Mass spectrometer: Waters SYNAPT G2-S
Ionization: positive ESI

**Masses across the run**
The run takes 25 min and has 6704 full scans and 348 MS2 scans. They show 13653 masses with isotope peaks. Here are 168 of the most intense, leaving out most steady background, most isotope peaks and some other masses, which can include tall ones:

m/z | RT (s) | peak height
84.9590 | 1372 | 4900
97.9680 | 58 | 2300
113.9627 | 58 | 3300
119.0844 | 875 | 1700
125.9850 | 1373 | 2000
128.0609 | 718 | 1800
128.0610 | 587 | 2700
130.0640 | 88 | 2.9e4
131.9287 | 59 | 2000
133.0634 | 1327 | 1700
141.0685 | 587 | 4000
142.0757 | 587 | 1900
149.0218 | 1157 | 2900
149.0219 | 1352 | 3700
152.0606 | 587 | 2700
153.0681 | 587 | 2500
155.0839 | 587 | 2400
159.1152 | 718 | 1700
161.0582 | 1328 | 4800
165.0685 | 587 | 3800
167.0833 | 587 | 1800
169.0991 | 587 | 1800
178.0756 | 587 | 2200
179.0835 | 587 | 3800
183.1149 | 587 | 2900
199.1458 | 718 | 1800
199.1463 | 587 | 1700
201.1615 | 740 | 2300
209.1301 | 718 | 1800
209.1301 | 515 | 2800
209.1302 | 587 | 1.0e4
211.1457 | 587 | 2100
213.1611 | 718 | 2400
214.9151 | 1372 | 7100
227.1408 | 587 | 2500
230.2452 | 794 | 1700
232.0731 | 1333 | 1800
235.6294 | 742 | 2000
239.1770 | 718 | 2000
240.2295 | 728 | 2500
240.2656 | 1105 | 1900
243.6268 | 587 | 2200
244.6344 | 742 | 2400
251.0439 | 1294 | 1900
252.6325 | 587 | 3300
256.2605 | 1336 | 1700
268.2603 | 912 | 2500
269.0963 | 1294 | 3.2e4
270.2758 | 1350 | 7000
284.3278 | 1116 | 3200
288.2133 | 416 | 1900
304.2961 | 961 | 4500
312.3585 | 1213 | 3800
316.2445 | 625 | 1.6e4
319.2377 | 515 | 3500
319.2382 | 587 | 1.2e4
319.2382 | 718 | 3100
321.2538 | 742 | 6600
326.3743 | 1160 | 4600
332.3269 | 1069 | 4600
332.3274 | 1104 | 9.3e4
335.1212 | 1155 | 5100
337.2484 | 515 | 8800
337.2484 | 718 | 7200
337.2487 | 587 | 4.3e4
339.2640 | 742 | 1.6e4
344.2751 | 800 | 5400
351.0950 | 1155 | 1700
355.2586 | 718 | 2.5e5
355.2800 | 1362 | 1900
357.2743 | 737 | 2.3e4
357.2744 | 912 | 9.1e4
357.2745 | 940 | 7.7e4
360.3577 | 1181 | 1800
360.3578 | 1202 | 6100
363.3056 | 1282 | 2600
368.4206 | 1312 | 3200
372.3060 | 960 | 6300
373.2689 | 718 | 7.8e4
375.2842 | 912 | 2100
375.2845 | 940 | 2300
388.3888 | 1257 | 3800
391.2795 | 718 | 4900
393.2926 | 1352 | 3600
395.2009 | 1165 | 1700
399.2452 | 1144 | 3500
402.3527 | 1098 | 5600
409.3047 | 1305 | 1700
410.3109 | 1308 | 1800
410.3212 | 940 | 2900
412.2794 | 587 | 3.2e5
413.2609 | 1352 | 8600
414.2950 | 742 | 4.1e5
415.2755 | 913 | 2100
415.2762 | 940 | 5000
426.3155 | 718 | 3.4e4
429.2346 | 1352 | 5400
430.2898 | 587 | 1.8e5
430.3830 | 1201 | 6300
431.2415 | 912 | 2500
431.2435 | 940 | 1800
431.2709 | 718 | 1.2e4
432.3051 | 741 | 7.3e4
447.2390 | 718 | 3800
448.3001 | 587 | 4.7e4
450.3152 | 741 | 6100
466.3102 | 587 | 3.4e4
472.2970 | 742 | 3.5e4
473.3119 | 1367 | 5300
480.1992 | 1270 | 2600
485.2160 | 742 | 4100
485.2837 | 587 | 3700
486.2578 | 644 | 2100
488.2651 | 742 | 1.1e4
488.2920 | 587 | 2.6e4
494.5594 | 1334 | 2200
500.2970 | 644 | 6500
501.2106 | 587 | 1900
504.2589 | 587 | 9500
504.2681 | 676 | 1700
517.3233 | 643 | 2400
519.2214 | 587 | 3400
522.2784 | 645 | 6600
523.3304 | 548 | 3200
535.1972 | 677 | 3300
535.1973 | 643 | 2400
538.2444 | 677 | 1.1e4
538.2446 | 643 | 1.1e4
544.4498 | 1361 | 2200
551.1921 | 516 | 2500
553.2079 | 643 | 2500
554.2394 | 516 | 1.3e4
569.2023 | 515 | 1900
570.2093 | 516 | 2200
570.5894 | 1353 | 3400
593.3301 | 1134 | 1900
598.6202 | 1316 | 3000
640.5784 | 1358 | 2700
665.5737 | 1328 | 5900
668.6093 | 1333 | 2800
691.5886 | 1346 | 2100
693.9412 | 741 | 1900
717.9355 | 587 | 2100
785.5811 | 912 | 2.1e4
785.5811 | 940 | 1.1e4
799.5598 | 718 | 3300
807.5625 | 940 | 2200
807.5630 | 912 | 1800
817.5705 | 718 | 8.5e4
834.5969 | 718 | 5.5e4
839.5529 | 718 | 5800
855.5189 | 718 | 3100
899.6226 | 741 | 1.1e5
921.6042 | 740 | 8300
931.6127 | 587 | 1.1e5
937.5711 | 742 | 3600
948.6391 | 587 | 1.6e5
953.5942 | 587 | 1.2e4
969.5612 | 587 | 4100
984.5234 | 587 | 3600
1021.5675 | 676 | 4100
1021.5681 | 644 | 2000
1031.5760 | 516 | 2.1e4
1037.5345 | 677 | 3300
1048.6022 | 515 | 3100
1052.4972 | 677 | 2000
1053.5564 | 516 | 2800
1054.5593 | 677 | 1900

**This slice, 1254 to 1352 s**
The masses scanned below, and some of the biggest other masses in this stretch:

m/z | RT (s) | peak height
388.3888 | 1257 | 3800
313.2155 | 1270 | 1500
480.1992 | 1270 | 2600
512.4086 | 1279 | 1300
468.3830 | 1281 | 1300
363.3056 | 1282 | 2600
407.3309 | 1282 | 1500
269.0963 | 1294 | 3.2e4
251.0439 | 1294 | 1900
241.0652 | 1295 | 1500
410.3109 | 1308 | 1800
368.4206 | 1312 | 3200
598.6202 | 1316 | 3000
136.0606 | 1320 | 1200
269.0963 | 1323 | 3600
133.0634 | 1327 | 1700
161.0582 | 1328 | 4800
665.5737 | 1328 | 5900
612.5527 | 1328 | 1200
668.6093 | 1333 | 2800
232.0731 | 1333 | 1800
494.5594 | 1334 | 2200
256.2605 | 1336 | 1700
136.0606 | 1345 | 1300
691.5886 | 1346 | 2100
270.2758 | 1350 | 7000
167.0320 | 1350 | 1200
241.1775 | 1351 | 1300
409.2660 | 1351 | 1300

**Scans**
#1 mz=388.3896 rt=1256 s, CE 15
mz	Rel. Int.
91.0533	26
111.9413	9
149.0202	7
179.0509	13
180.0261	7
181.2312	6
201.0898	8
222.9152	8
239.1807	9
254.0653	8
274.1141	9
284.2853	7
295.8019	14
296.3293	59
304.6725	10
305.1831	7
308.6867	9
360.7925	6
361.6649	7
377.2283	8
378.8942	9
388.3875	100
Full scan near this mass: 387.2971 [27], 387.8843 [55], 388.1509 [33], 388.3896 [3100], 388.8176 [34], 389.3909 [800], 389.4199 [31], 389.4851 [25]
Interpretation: [M]+ of C27H50N; a weak lead is N-Benzyldimethylstearyl ammonium, CCCCCCCCCCCCCCCCCC[N+](C)(C)Cc1ccccc1 or something close to it.

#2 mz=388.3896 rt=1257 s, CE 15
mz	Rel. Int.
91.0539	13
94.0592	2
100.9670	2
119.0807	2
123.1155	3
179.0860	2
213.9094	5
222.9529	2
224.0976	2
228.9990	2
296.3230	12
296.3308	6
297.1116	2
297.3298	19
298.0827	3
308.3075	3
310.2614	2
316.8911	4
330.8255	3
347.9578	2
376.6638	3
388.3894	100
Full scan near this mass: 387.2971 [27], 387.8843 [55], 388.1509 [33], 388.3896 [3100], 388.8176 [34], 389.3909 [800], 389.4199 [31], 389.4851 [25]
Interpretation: Ion formula probably C27H50N+. The call may need more than this one scan.

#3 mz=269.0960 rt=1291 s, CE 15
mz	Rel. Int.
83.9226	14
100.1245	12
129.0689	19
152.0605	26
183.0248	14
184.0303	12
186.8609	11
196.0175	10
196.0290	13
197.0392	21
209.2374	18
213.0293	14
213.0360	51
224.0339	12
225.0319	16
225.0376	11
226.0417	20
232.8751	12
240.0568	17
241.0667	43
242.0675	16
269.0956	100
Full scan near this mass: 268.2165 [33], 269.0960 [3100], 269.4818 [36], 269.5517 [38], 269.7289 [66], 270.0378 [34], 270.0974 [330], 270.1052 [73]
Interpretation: Formula candidates: C10H22O4PS+ 0.10.

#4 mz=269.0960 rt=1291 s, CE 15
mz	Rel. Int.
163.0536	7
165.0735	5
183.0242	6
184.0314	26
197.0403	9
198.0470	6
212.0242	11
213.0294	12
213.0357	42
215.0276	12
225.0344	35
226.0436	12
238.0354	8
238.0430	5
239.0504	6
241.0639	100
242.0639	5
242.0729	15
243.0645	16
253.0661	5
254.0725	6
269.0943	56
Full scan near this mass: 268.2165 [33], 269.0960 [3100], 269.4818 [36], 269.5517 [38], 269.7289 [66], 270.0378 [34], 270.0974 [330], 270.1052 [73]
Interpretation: Precursor loses C2H4 to 241.0639. Formula candidates: C10H22O4PS+ 0.09.

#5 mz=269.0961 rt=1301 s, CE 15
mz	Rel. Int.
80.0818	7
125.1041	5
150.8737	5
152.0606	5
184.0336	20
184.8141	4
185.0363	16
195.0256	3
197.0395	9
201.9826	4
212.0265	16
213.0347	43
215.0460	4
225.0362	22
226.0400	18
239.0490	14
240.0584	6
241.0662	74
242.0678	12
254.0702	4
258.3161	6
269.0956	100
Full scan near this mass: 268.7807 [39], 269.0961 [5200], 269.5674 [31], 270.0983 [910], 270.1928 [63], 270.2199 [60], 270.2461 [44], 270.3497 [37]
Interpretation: Reads as metal adduct ion.

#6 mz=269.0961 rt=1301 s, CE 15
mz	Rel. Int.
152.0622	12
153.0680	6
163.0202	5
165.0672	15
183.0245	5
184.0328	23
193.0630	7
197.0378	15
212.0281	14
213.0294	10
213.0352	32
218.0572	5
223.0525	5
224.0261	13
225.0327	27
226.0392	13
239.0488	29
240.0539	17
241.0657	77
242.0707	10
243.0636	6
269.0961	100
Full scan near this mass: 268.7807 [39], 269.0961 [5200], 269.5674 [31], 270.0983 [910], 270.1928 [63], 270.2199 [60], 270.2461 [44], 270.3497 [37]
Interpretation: Reads as metal adduct ion.

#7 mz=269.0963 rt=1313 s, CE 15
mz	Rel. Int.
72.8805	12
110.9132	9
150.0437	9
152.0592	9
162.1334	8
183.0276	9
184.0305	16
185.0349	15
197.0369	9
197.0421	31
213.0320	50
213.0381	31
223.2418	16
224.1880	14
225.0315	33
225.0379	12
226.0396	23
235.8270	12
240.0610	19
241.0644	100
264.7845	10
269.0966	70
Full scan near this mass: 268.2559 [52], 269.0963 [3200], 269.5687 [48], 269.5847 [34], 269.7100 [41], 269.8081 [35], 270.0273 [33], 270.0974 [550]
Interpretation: [M+H]+ of C17H16OS, probably 2,4-Diethyl-thioxanthen-9-one, CCc1cc(CC)c2sc3ccccc3c(=O)c2c1.
Ranked candidates for C17H16OS [M+H]+:
- 2,4-Diethyl-thioxanthen-9-one, CCc1cc(CC)c2sc3ccccc3c(=O)c2c1: 0.78
- not listed: 0.22
Fragment ions:
- 183.0276 C12H7S+
- 197.0421 C13H9S+
- 213.0381 C13H9OS+
- 225.0379 C14H9OS+
- 241.0644 C15H13OS+
- 269.0966 C17H17OS+ precursor

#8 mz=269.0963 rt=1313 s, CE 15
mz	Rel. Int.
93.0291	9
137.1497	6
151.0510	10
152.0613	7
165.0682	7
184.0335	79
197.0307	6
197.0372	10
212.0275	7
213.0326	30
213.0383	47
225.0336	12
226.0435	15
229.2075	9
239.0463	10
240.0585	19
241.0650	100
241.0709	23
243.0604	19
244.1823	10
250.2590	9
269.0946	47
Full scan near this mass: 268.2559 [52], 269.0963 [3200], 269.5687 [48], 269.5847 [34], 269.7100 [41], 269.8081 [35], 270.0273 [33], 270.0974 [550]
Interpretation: [M+H]+ of C17H16OS; best candidate, uncertain: 2,4-Diethyl-thioxanthen-9-one, CCc1cc(CC)c2sc3ccccc3c(=O)c2c1.
Ranked candidates for C17H16OS [M+H]+:
- 2,4-Diethyl-thioxanthen-9-one, CCc1cc(CC)c2sc3ccccc3c(=O)c2c1: 0.53
- not listed: 0.47
Fragment ions:
- 165.0682 C13H9+
- 213.0383 C13H9OS+
- 225.0336 C14H9OS+
- 241.0650 C15H13OS+

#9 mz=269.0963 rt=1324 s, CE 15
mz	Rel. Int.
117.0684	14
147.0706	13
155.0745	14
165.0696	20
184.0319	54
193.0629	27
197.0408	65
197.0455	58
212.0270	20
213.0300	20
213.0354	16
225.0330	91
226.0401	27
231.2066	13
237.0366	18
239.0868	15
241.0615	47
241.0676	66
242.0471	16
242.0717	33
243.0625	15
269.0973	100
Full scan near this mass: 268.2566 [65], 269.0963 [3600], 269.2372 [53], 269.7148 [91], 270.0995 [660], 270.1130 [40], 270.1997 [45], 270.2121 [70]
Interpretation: Ion formula probably C17H17OS+.

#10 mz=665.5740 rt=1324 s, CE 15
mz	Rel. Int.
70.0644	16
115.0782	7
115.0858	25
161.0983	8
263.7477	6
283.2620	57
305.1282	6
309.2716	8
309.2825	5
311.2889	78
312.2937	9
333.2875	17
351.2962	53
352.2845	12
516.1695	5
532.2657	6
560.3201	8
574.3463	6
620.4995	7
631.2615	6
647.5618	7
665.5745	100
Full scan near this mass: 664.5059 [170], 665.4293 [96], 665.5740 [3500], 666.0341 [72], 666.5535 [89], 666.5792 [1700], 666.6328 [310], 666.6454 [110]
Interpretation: Small ions: 115.0858 C5H11N2O+, 70.0644 C4H8N+. Often a marker: 70.0644 (proline immonium); isomers are possible.

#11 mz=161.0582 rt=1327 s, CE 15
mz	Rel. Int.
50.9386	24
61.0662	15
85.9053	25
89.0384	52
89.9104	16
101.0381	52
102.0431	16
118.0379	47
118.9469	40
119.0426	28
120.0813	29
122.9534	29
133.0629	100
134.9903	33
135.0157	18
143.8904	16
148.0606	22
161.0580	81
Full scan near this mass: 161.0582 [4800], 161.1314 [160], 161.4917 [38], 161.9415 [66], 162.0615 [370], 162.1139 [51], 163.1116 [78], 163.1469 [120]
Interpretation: Precursor loses CO to 133.0629, C2H4O2 to 101.0381. Formula candidates: C10H9O2+ 0.62. Assuming C10H9O2+: assigned product ions: 133.0629 C9H9O+, 101.0381 C8H5+, 89.0384 C7H5+.

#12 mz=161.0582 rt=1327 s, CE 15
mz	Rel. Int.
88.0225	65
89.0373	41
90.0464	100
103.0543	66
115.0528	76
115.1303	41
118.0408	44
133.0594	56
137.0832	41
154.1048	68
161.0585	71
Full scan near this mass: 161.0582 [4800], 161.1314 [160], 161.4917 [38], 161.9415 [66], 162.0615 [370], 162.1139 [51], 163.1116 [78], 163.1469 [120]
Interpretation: Ion formula probably C10H9O2+.
Fragment ions:
- 89.0373 C7H5+
- 103.0543 C8H7+
- 115.0528 C9H7+
- 161.0585 C10H9O2+ precursor

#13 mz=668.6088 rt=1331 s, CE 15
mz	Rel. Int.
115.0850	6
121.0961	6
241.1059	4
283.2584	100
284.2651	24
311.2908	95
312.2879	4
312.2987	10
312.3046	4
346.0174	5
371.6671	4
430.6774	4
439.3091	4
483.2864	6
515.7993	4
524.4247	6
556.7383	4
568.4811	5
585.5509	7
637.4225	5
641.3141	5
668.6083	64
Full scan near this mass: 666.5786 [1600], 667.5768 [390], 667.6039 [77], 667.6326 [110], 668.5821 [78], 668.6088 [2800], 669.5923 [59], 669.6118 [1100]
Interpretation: Small ions: 115.0850 C5H11N2O+. Formula candidates: C43H78N3O2+ 0.39.

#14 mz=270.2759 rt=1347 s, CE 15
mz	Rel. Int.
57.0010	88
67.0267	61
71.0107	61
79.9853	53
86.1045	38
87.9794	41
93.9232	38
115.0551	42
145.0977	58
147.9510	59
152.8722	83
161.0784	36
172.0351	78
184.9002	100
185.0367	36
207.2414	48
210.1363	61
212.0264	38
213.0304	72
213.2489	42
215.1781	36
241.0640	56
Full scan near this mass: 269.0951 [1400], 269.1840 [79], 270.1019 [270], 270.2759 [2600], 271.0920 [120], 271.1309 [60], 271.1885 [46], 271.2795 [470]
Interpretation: No annotation.

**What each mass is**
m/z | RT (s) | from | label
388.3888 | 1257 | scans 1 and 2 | tentatively N-Benzyldimethylstearyl ammonium or an isomer, C27H50N [M]+, usually a lab contaminant
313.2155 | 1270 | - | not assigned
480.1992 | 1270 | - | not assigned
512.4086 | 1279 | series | likely an ethoxylated polymer, in a series 44.026 Da apart in neutral mass
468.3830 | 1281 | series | likely an ethoxylated polymer, in a series 44.026 Da apart in neutral mass
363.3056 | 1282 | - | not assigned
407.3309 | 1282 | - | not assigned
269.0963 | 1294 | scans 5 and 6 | probably a metal adduct ion
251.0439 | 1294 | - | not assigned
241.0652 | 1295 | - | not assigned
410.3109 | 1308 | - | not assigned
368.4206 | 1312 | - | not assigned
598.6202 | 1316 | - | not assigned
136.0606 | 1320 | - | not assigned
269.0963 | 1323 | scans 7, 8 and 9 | likely 2,4-Diethyl-thioxanthen-9-one, C17H16OS [M+H]+, usually a lab contaminant
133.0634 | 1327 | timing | probably an in-source fragment of the molecule that gives 161.0582 (tentatively C10H9O2+)
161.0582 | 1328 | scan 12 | tentatively C10H9O2+
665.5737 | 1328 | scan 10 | not assigned
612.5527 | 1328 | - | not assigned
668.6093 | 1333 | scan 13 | not assigned
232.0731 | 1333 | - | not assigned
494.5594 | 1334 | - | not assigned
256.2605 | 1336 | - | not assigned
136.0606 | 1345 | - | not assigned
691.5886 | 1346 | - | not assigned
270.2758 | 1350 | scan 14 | not assigned
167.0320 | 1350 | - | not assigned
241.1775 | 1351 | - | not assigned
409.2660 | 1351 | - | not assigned